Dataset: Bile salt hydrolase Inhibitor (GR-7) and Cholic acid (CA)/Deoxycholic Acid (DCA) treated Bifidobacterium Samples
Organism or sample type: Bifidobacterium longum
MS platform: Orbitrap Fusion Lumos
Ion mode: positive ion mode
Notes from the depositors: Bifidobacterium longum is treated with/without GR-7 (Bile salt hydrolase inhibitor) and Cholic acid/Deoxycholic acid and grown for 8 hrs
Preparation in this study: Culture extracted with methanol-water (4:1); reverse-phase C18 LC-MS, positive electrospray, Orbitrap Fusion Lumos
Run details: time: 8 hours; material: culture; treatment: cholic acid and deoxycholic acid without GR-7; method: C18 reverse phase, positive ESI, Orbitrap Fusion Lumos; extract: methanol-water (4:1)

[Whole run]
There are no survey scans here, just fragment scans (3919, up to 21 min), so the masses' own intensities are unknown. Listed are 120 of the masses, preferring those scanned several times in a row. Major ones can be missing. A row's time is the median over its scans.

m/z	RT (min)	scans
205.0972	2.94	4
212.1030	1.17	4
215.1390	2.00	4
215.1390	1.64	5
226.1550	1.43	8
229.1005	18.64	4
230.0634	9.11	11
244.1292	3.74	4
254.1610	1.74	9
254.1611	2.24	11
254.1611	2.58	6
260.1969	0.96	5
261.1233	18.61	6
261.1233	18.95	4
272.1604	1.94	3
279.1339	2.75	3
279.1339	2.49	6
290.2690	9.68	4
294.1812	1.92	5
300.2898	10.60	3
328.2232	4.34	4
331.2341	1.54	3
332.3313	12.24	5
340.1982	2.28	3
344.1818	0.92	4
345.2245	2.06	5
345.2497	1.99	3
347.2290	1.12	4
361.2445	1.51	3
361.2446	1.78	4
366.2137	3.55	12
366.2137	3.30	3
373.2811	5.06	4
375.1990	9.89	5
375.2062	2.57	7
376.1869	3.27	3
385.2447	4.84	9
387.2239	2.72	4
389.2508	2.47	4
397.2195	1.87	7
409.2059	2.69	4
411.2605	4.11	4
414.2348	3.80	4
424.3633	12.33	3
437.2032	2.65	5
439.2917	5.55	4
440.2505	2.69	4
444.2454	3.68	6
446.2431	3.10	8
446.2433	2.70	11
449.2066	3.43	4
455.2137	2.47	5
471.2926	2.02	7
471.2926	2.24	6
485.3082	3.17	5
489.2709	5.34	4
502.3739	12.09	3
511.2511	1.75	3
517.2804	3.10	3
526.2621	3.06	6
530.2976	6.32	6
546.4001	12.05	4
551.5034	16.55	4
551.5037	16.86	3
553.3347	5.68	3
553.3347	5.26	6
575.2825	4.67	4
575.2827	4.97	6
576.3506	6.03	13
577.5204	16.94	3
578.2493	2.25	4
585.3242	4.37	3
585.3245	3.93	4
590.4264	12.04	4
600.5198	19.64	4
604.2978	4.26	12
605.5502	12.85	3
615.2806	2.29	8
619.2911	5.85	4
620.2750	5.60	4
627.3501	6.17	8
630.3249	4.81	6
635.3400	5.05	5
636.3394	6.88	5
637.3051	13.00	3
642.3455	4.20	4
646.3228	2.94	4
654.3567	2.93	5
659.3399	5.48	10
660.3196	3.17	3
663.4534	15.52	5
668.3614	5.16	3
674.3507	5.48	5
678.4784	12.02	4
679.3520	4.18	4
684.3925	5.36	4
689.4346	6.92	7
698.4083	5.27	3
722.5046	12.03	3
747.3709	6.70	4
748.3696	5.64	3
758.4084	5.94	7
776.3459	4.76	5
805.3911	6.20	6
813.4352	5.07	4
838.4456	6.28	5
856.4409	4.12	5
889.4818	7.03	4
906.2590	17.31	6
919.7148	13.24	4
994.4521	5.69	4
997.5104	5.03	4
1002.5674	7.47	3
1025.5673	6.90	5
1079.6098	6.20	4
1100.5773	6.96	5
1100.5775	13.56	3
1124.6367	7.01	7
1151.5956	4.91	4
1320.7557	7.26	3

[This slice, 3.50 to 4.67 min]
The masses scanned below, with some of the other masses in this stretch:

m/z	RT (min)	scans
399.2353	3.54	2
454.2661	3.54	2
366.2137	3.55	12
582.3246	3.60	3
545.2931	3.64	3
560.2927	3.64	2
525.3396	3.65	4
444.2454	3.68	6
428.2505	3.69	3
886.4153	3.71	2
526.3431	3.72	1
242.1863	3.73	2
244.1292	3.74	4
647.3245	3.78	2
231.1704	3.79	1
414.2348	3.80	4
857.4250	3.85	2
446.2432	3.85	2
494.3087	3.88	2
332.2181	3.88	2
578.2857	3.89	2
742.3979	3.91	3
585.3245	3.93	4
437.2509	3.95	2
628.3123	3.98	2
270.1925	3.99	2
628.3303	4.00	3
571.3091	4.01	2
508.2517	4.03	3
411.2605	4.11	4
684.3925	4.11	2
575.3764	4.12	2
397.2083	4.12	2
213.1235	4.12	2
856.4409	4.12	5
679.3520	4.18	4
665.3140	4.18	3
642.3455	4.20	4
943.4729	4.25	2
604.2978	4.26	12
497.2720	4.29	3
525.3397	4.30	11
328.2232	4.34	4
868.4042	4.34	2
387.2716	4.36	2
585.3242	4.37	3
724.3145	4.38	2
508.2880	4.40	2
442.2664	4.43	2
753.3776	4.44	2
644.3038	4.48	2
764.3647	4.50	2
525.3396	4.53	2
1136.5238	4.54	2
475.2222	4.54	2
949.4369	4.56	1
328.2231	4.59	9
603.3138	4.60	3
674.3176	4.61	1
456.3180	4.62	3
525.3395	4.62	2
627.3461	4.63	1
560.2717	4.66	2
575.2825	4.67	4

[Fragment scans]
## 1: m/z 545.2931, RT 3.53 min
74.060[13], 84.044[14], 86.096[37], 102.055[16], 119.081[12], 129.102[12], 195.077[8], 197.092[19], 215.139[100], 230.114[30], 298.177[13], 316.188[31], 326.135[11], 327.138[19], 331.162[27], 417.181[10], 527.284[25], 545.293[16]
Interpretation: C23H41N6O9+; most likely C23H40N6O9 as [M+H]+. No structure assigned. (p = 0.99).
Fragment ions:
- 545.293 = C23H41N6O9+ (precursor)
- 331.162 = C13H23N4O6+
- 326.135 = C14H20N3O6+
- 298.177 = C14H24N3O4+
- 230.114 = C9H16N3O4+
- 215.139 = C10H19N2O3+
- 197.092 = C9H13N2O3+
- 195.077 = C9H11N2O3+
- 129.102 = C6H13N2O+
- 119.081 = C4H11N2O2+
- 102.055 = C4H8NO2+
- 86.096 = C5H12N+
- 84.044 = C4H6NO+
- 74.060 = C3H8NO+

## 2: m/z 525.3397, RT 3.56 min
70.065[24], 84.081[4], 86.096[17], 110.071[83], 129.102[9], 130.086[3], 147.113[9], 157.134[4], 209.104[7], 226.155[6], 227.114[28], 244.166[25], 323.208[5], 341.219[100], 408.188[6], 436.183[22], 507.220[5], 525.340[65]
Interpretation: C25H45N6O6+; most likely C25H44N6O6 as [M+H]+. No structure assigned. (p = 1.00). Likely class: Polypeptides.
Fragment ions:
- 525.340 = C25H45N6O6+ (precursor)
- 341.219 = C16H29N4O4+
- 323.208 = C16H27N4O3+
- 244.166 = C11H22N3O3+
- 227.114 = C9H15N4O3+
- 226.155 = C11H20N3O2+
- 209.104 = C9H13N4O2+
- 157.134 = C8H17N2O+
- 147.113 = C6H15N2O2+
- 129.102 = C6H13N2O+
- 110.071 = C5H8N3+
- 86.096 = C5H12N+
- 84.081 = C5H10N+
- 70.065 = C4H8N+

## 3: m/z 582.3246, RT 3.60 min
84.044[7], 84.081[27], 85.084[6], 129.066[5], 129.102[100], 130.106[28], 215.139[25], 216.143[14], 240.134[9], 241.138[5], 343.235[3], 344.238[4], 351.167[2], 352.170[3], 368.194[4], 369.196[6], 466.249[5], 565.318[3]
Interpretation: C26H44N7O8+; most likely C26H43N7O8 as [M+H]+. No structure assigned. (p = 0.98).
Fragment ions:
- 240.134 = C11H18N3O3+
- 215.139 = C10H19N2O3+
- 129.102 = C6H13N2O+
- 129.066 = C5H9N2O2+
- 84.081 = C5H10N+
- 84.044 = C4H6NO+
Ranked candidates for C26H43N7O8 [M+H]+:
- CC(C)C(NC(=O)C1CCCN1C(=O)C(CCCCN)NC(=O)C(CCC(N)=O)NC(=O)C1CCC(=O)N1)C(=O)O (in silico) (0.11)
- not listed (0.89)

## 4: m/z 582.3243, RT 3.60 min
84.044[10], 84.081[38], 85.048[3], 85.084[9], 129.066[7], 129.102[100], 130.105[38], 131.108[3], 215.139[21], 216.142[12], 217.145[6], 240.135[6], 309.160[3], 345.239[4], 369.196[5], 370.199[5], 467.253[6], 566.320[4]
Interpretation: C26H44N7O8+; most likely C26H43N7O8 as [M+H]+. No structure assigned. (p = 0.97).
Fragment ions:
- 240.135 = C11H18N3O3+
- 215.139 = C10H19N2O3+
- 129.102 = C6H13N2O+
- 129.066 = C5H9N2O2+
- 84.081 = C5H10N+
- 84.044 = C4H6NO+
Ranked candidates for C26H43N7O8 [M+H]+:
- CC(C)C(NC(=O)C1CCCN1C(=O)C(CCCCN)NC(=O)C(CCC(N)=O)NC(=O)C1CCC(=O)N1)C(=O)O (in silico) (0.11)
- not listed (0.89)

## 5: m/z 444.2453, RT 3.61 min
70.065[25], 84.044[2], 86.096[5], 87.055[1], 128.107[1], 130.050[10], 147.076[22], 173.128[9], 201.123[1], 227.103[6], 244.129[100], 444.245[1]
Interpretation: C19H34N5O7+; most likely C19H33N5O7 as [M+H]+. No structure assigned. (p = 0.96).
Fragment ions:
- 444.245 = C19H34N5O7+ (precursor)
- 244.129 = C10H18N3O4+
- 227.103 = C10H15N2O4+
- 173.128 = C8H17N2O2+
- 147.076 = C5H11N2O3+
- 130.050 = C5H8NO3+
- 86.096 = C5H12N+
- 70.065 = C4H8N+

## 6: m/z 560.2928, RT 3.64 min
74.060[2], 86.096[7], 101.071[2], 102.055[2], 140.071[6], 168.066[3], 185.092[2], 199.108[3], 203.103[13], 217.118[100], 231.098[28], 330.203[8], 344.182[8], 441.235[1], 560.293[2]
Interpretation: C24H42N5O10+; most likely C24H41N5O10 as [M+H]+. No structure assigned. (p = 0.98). Likely class: Polypeptides.
Fragment ions:
- 560.293 = C24H42N5O10+ (precursor)
- 344.182 = C15H26N3O6+
- 330.203 = C15H28N3O5+
- 231.098 = C9H15N2O5+
- 217.118 = C9H17N2O4+
- 203.103 = C8H15N2O4+
- 140.071 = C7H10NO2+
- 86.096 = C5H12N+
Ranked candidates for C24H41N5O10 [M+H]+:
- CCC(C)C(NC(=O)C(CCC(=O)O)NC(=O)C(N)C(C)O)C(=O)N1CCCC1C(=O)NC(C(=O)O)C(C)O (in silico) (0.12)
- CC(C)CC(NC(=O)C(CCC(=O)O)NC(=O)C(N)C(C)O)C(=O)N1CCCC1C(=O)NC(C(=O)O)C(C)O (in silico) (0.07)
- not listed (0.81)

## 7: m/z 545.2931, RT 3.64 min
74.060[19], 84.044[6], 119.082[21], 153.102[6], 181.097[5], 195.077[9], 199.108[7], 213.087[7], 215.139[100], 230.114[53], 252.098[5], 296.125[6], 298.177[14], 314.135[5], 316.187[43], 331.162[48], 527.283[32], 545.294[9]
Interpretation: C23H41N6O9+; most likely C23H40N6O9 as [M+H]+. No structure assigned. (p = 0.97).
Fragment ions:
- 545.294 = C23H41N6O9+ (precursor)
- 527.283 = C23H39N6O8+ loss of H2O
- 331.162 = C13H23N4O6+
- 316.187 = C14H26N3O5+
- 314.135 = C13H20N3O6+
- 298.177 = C14H24N3O4+
- 296.125 = C13H18N3O5+
- 252.098 = C11H14N3O4+
- 230.114 = C9H16N3O4+
- 215.139 = C10H19N2O3+
- 199.108 = C9H15N2O3+
- 195.077 = C9H11N2O3+
- 181.097 = C9H13N2O2+
- 153.102 = C8H13N2O+
- 119.082 = C4H11N2O2+
- 84.044 = C4H6NO+
- 74.060 = C3H8NO+
Ranked candidates for C23H40N6O9 [M+H]+:
- CC(C)C(NC(=O)C1CCCN1C(=O)C(NC(=O)C(CCC(N)=O)NC(=O)C(N)C(C)O)C(C)O)C(=O)O (in silico) (0.22)
- not listed (0.78)

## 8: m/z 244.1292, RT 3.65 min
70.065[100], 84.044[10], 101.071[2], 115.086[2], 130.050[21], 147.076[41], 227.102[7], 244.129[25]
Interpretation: Composition C10H18N3O4+; not identified further. (p = 1.00). Likely class: Carboxylic acids and derivatives.
Fragment ions:
- 244.129 = C10H18N3O4+ (precursor)
- 227.102 = C10H15N2O4+ loss of NH3
- 147.076 = C5H11N2O3+ loss of C5H7NO
- 130.050 = C5H8NO3+
- 84.044 = C4H6NO+
- 70.065 = C4H8N+

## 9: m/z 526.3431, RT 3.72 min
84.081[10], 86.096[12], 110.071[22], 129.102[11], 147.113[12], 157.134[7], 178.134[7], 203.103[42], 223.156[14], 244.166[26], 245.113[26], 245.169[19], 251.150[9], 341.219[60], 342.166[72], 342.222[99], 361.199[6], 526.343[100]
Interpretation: C25H45N6O6+; most likely C25H44N6O6 as [M+H]+. No structure assigned. The selected precursor is its M+1 isotope peak. (p = 0.76)

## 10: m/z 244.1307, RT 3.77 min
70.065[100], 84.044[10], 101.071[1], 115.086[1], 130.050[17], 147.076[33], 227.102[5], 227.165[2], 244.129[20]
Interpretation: By mass alone: 147.076 C5H11N2O3+, 130.050 C5H8NO3+, 84.044 C4H6NO+, 70.065 C4H8N+.

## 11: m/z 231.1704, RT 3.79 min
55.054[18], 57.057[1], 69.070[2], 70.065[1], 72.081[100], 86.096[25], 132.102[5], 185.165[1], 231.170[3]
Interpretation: Tentatively Valylleucine, CC(C)CC(NC(=O)C(N)C(C)C)C(=O)O or a related isomer (C11H22N2O3, [M+H]+). (p = 0.59).
Fragment ions:
- 231.170 = C11H23N2O3+ (precursor)
- 132.102 = C6H14NO2+ loss of C5H9NO
- 86.096 = C5H12N+
- 72.081 = C4H10N+
- 55.054 = C4H7+

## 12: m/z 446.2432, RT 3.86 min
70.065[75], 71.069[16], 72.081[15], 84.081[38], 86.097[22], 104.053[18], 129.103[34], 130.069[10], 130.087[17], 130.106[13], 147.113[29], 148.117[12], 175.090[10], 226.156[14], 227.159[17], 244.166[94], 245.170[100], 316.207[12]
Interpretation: C19H36N5O5S+; most likely C19H35N5O5S as [M+H]+. No structure assigned. (p = 0.98).
Fragment ions:
- 175.090 = C7H15N2OS+
- 147.113 = C6H15N2O2+
- 130.087 = C6H12NO2+
- 130.069 = C6H12NS+
- 129.103 = C6H13N2O+
- 104.053 = C4H10NS+
- 86.097 = C5H12N+
- 84.081 = C5H10N+
- 72.081 = C4H10N+
- 70.065 = C4H8N+
Ranked candidates for C19H35N5O5S [M+H]+:
- CSCCC(N)C(=O)NC(C)C(=O)N1CCCC1C(=O)NC(CCCCN)C(=O)O (in silico) (0.11)
- not listed (0.89)

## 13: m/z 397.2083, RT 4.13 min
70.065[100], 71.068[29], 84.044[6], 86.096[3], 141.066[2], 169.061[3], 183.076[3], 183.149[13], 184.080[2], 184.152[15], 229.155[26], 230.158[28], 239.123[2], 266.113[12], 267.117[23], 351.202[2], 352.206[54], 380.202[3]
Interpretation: C18H29N4O6+; most likely C18H28N4O6 as [M+H]+. No structure assigned. (p = 0.89).
Fragment ions:
- 266.113 = C12H16N3O4+
- 229.155 = C11H21N2O3+
- 183.149 = C10H19N2O+
- 84.044 = C4H6NO+
- 70.065 = C4H8N+
Ranked candidates for C18H28N4O6 [M+H]+:
- CCC(C)C(NC(=O)C1CCCN1C(=O)CNC(=O)C1CCC(=O)N1)C(=O)O (in silico) (0.10)
- CC(C)CC(NC(=O)C1CCCN1C(=O)CNC(=O)C1CCC(=O)N1)C(=O)O (in silico) (0.04)
- not listed (0.86)

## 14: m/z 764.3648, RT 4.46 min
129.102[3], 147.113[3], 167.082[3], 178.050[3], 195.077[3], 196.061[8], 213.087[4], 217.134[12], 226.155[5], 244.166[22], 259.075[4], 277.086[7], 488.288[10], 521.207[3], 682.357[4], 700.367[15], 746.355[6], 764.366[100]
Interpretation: C35H54N7O10S+; most likely C35H53N7O10S as [M+H]+. No structure assigned. (p = 0.95).
Fragment ions:
- 764.366 = C35H54N7O10S+ (precursor)
- 746.355 = C35H52N7O9S+ loss of H2O
- 244.166 = C11H22N3O3+
- 226.155 = C11H20N3O2+
- 217.134 = C13H17N2O+
- 195.077 = C9H11N2O3+
- 167.082 = C8H11N2O2+
- 147.113 = C6H15N2O2+
- 129.102 = C6H13N2O+
Ranked candidates for C35H53N7O10S [M+H]+:
- CS(=O)CCC(NC(=O)C(N)CCC(=O)O)C(=O)N1CCCC1C(=O)NC(Cc1ccccc1)C(=O)N1CCCC1C(=O)NC(CCCCN)C(=O)O (in silico) (0.23)
- not listed (0.77)

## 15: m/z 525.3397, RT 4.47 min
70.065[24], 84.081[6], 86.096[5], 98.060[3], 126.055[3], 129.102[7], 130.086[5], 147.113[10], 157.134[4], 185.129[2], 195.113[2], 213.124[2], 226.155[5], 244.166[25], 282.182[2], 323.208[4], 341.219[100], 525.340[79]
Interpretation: C25H45N6O6+; most likely C25H44N6O6 as [M+H]+. No structure assigned. (p = 0.99). Likely class: Polypeptides.
Fragment ions:
- 525.340 = C25H45N6O6+ (precursor)
- 341.219 = C16H29N4O4+
- 323.208 = C16H27N4O3+
- 244.166 = C11H22N3O3+
- 226.155 = C11H20N3O2+
- 157.134 = C8H17N2O+
- 147.113 = C6H15N2O2+
- 130.086 = C6H12NO2+
- 129.102 = C6H13N2O+
- 86.096 = C5H12N+
- 84.081 = C5H10N+
- 70.065 = C4H8N+
Ranked candidates for C25H44N6O6 [M+H]+:
- CCC(C)C(NC(=O)C(C)N)C(=O)N1CCCC1C(=O)N1CCCC1C(=O)NC(CCCCN)C(=O)O (in silico) (0.15)
- CC(C)CC(NC(=O)C(C)N)C(=O)N1CCCC1C(=O)N1CCCC1C(=O)NC(CCCCN)C(=O)O (in silico) (0.09)
- not listed (0.76)

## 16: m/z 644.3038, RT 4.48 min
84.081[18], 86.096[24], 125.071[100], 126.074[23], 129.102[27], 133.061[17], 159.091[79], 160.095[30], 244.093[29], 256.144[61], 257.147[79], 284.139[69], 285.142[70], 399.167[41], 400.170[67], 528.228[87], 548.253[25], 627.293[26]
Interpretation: C30H42N7O9+; most likely C30H41N7O9 as [M+H]+. No structure assigned. (p = 0.99).
Fragment ions:
- 400.170 = C15H24N6O7+•
- 399.167 = C20H23N4O5+
- 284.139 = C16H18N3O2+
- 257.147 = C10H19N5O3+•
- 256.144 = C15H18N3O+
- 244.093 = C9H14N3O5+
- 159.091 = C10H11N2+
- 133.061 = C4H9N2O3+
- 129.102 = C6H13N2O+
- 125.071 = C6H9N2O+
- 86.096 = C5H12N+
- 84.081 = C5H10N+
Ranked candidates for C30H41N7O9 [M+H]+:
- CC(C)C(NC(=O)C(CCC(N)=O)NC(=O)C(CC(=O)O)NC(=O)C(Cc1c[nH]c2ccccc12)NC(=O)C1CCCN1)C(=O)O (in silico) (0.19)
- not listed (0.81)

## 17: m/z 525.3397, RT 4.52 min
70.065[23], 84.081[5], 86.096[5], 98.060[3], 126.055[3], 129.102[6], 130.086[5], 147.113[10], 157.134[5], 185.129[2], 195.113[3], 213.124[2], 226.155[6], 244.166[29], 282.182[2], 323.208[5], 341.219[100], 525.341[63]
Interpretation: C25H45N6O6+; most likely C25H44N6O6 as [M+H]+. No structure assigned. (p = 0.99).
Fragment ions:
- 525.341 = C25H45N6O6+ (precursor)
- 341.219 = C18H31NO5+•
- 323.208 = C16H27N4O3+
- 244.166 = C11H22N3O3+
- 226.155 = C11H20N3O2+
- 157.134 = C8H17N2O+
- 147.113 = C6H15N2O2+
- 130.086 = C6H12NO2+
- 129.102 = C6H13N2O+
- 86.096 = C5H12N+
- 84.081 = C5H10N+
- 70.065 = C4H8N+
Ranked candidates for C25H44N6O6 [M+H]+:
- CCC(C)C(NC(=O)C(C)N)C(=O)N1CCCC1C(=O)N1CCCC1C(=O)NC(CCCCN)C(=O)O (in silico) (0.15)
- CC(C)CC(NC(=O)C(C)N)C(=O)N1CCCC1C(=O)N1CCCC1C(=O)NC(CCCCN)C(=O)O (in silico) (0.09)
- not listed (0.76)

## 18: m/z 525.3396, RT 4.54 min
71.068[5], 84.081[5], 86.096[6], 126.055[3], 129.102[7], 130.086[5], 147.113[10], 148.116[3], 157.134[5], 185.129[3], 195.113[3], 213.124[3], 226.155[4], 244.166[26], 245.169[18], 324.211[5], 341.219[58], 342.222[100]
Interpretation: C25H45N6O6+; most likely C25H44N6O6 as [M+H]+. No structure assigned. (p = 0.97).
Fragment ions:
- 341.219 = C16H29N4O4+
- 244.166 = C11H22N3O3+
- 226.155 = C11H20N3O2+
- 157.134 = C8H17N2O+
- 147.113 = C6H15N2O2+
- 130.086 = C6H12NO2+
- 129.102 = C6H13N2O+
- 86.096 = C5H12N+
- 84.081 = C5H10N+
Ranked candidates for C25H44N6O6 [M+H]+:
- CCC(C)C(NC(=O)C(C)N)C(=O)N1CCCC1C(=O)N1CCCC1C(=O)NC(CCCCN)C(=O)O (in silico) (0.10)
- CC(C)CC(NC(=O)C(C)N)C(=O)N1CCCC1C(=O)N1CCCC1C(=O)NC(CCCCN)C(=O)O (in silico) (0.05)
- not listed (0.85)

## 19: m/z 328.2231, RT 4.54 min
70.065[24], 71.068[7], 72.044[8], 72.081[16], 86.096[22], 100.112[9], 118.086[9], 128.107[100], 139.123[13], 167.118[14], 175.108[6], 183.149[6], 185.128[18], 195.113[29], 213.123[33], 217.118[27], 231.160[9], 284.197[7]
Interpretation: C16H30N3O4+; most likely C16H29N3O4 as [M+H]+. No structure assigned. (p = 0.76).
Fragment ions:
- 284.197 = C14H26N3O3+ loss of C2H4O
- 231.160 = C12H23O4+ loss of C4H7N3
- 217.118 = C9H17N2O4+
- 213.123 = C10H17N2O3+
- 195.113 = C10H15N2O2+
- 185.128 = C9H17N2O2+
- 183.149 = C10H19N2O+
- 175.108 = C7H15N2O3+
- 167.118 = C9H15N2O+
- 139.123 = C8H15N2+
- 128.107 = C7H14NO+
- 118.086 = C5H12NO2+
- 100.112 = C6H14N+
- 86.096 = C5H12N+
- 72.081 = C4H10N+
- 72.044 = C3H6NO+
- 70.065 = C4H8N+

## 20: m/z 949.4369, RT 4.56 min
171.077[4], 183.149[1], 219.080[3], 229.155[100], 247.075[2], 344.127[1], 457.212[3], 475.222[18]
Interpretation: Tentative composition C40H69N8O14S2+. (p = 0.66).
Fragment ions:
- 229.155 = C11H21N2O3+
- 171.077 = C7H11N2O3+

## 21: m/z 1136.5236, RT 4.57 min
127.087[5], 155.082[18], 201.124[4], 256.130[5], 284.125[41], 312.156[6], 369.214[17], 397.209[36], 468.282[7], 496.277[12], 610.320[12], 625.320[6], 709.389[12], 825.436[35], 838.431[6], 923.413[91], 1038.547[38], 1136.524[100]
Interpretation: Mass differences fit H3PO4 to 1038.547. By mass alone: 155.082 C7H11N2O2+, 127.087 C6H11N2O+.

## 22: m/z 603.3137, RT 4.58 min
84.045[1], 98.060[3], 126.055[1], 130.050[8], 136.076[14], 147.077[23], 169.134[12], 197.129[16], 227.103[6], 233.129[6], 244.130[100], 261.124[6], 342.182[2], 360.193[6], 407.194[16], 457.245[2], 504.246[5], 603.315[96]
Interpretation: Likely CC(C)C(N)C(=O)N1CCCC1C(=O)NC(Cc1ccc(O)cc1)C(=O)N1CCCC1C(=O)NC(CCC(N)=O)C(=O)O or a close isomer (C29H42N6O8, [M+H]+). (p = 0.78).
Fragment ions:
- 603.315 = C29H43N6O8+ (precursor)
- 407.194 = C21H29NO7+•
- 261.124 = C14H17N2O3+
- 244.130 = C10H18N3O4+
- 233.129 = C13H17N2O2+
- 197.129 = C10H17N2O2+
- 169.134 = C9H17N2O+
- 147.077 = C5H11N2O3+
- 136.076 = C8H10NO+
- 130.050 = C5H8NO3+

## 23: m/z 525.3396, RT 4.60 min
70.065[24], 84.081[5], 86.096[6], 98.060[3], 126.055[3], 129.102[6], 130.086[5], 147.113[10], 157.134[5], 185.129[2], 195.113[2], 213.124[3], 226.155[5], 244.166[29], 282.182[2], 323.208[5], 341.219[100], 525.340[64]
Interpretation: C25H45N6O6+; most likely C25H44N6O6 as [M+H]+. No structure assigned. (p = 0.99). Likely class: Polypeptides.
Fragment ions:
- 525.340 = C25H45N6O6+ (precursor)
- 341.219 = C16H29N4O4+
- 323.208 = C16H27N4O3+
- 244.166 = C11H22N3O3+
- 226.155 = C11H20N3O2+
- 157.134 = C8H17N2O+
- 147.113 = C6H15N2O2+
- 130.086 = C6H12NO2+
- 129.102 = C6H13N2O+
- 86.096 = C5H12N+
- 84.081 = C5H10N+
- 70.065 = C4H8N+
Ranked candidates for C25H44N6O6 [M+H]+:
- CCC(C)C(NC(=O)C(C)N)C(=O)N1CCCC1C(=O)N1CCCC1C(=O)NC(CCCCN)C(=O)O (in silico) (0.15)
- CC(C)CC(NC(=O)C(C)N)C(=O)N1CCCC1C(=O)N1CCCC1C(=O)NC(CCCCN)C(=O)O (in silico) (0.09)
- not listed (0.76)

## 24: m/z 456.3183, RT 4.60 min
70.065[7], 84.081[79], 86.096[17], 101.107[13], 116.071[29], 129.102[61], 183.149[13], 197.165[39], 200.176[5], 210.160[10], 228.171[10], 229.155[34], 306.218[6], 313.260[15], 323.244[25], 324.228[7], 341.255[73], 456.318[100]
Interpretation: C22H42N5O5+; most likely C22H41N5O5 as [M+H]+. No structure assigned. (p = 0.98).
Fragment ions:
- 456.318 = C22H42N5O5+ (precursor)
- 341.255 = C17H33N4O3+
- 324.228 = C17H30N3O3+
- 323.244 = C17H31N4O2+
- 313.260 = C16H33N4O2+
- 306.218 = C17H28N3O2+
- 229.155 = C11H21N2O3+
- 228.171 = C11H22N3O2+
- 210.160 = C11H20N3O+
- 200.176 = C10H22N3O+
- 197.165 = C11H21N2O+
- 183.149 = C10H19N2O+
- 129.102 = C6H13N2O+
- 116.071 = C5H10NO2+
- 101.107 = C5H13N2+
- 86.096 = C5H12N+
- 84.081 = C5H10N+
- 70.065 = C4H8N+
Ranked candidates for C22H41N5O5 [M+H]+:
- CC(C)CC(NC(=O)C(NC(=O)C(N)CCCCN)C(C)C)C(=O)N1CCCC1C(=O)O (in silico) (0.09)
- CCC(C)C(NC(=O)C(NC(=O)C(N)CCCCN)C(C)C)C(=O)N1CCCC1C(=O)O (in silico) (0.03)
- not listed (0.88)

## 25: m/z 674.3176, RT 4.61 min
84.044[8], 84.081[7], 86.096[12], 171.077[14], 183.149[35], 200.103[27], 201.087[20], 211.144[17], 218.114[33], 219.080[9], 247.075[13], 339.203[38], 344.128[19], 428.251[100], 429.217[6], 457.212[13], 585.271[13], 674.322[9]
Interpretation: Tentative composition C28H48N7O10S+. (p = 0.56).
Fragment ions:
- 674.322 = C28H48N7O10S+ (precursor)
- 339.203 = C16H27N4O4+
- 211.144 = C11H19N2O2+
- 200.103 = C8H14N3O3+
- 183.149 = C10H19N2O+
- 171.077 = C7H11N2O3+
- 86.096 = C5H12N+
- 84.081 = C5H10N+
- 84.044 = C4H6NO+

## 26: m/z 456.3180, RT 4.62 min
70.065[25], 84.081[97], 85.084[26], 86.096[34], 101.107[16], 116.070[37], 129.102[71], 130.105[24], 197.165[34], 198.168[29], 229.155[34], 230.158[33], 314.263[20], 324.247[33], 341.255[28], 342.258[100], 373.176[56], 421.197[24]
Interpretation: C22H42N5O5+; most likely C22H41N5O5 as [M+H]+. No structure assigned. (p = 0.99).
Fragment ions:
- 341.255 = C17H33N4O3+
- 229.155 = C11H21N2O3+
- 197.165 = C11H21N2O+
- 129.102 = C6H13N2O+
- 116.070 = C5H10NO2+
- 101.107 = C5H13N2+
- 86.096 = C5H12N+
- 84.081 = C5H10N+
- 70.065 = C4H8N+

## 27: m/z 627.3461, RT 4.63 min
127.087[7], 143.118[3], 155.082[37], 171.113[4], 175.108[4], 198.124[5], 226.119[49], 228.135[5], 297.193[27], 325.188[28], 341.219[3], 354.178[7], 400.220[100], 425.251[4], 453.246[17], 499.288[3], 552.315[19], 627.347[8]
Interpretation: Mass differences fit C2H5NO2 to 552.315. By mass alone: 155.082 C7H11N2O2+, 127.087 C6H11N2O+.

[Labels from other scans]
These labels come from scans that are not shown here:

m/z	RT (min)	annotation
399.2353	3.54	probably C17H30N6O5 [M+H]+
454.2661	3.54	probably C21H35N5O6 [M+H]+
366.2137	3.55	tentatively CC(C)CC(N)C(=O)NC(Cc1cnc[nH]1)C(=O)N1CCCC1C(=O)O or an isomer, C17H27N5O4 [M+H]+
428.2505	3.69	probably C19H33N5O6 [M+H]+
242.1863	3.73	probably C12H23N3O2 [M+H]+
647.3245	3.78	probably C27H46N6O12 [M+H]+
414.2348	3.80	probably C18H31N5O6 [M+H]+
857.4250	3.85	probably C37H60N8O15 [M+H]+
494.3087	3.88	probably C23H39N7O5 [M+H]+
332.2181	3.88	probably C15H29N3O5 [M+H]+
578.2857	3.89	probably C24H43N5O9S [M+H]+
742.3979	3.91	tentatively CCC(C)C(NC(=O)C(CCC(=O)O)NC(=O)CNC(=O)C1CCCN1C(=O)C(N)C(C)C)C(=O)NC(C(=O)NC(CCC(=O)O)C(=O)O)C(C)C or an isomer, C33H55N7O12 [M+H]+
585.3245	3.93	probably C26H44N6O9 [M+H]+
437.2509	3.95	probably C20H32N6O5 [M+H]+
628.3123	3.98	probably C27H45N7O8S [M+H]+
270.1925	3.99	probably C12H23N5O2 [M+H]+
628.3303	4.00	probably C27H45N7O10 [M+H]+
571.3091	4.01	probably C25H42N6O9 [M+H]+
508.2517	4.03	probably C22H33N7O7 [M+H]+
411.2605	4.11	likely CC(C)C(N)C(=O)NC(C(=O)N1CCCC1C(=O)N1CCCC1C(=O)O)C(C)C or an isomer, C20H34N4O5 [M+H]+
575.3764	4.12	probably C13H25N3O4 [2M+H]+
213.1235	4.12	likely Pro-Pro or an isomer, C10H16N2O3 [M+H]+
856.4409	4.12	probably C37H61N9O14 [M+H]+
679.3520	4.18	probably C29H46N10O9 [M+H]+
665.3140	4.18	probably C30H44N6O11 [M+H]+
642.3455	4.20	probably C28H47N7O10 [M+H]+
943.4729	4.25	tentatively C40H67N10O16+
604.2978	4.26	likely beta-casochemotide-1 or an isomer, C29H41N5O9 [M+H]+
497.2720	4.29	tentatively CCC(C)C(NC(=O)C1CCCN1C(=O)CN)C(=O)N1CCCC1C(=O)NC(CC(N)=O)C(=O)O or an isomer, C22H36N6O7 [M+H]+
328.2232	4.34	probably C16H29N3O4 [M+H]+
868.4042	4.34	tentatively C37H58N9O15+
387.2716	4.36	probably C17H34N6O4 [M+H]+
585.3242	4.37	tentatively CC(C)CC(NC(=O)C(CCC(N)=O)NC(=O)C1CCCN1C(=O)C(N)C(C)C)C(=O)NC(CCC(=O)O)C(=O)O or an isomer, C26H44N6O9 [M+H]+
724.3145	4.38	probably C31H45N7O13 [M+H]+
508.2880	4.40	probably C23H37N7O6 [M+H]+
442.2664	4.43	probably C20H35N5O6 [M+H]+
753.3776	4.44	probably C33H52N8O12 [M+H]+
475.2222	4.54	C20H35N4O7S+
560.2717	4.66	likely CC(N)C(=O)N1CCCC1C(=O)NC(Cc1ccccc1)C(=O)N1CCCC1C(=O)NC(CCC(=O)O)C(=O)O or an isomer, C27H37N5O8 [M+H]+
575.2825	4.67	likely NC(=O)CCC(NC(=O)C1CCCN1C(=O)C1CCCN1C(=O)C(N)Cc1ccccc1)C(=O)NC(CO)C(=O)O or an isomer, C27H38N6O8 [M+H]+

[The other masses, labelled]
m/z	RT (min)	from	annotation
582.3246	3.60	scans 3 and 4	probably C26H43N7O8 [M+H]+
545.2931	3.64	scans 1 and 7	probably C23H40N6O9 [M+H]+
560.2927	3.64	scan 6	probably C24H41N5O10 [M+H]+
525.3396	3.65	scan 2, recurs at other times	probably C25H44N6O6 [M+H]+ (perhaps background, or a peak's tail)
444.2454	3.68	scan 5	probably C19H33N5O7 [M+H]+
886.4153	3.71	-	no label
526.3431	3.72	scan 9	perhaps an isotope peak of C25H45N6O6+
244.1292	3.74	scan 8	C10H18N3O4+
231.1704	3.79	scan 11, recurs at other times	tentatively Valylleucine or an isomer, C11H22N2O3 [M+H]+ (perhaps background, or a peak's tail)
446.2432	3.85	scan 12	probably C19H35N5O5S [M+H]+
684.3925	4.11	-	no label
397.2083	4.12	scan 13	probably C18H28N4O6 [M+H]+
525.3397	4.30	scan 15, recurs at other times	probably C25H44N6O6 [M+H]+ (perhaps background, or a peak's tail)
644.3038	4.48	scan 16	probably C30H41N7O9 [M+H]+
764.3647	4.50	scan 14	probably C35H53N7O10S [M+H]+
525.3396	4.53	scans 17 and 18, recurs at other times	probably C25H44N6O6 [M+H]+ (perhaps background, or a peak's tail)
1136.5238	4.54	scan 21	no label
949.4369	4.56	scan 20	tentatively C40H69N8O14S2+
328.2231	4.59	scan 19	probably C16H29N3O4 [M+H]+
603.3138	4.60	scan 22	likely CC(C)C(N)C(=O)N1CCCC1C(=O)NC(Cc1ccc(O)cc1)C(=O)N1CCCC1C(=O)NC(CCC(N)=O)C(=O)O or an isomer, C29H42N6O8 [M+H]+
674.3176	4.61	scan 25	tentatively C28H48N7O10S+
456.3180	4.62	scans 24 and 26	probably C22H41N5O5 [M+H]+
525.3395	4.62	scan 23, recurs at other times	probably C25H44N6O6 [M+H]+ (perhaps background, or a peak's tail)
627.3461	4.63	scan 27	no label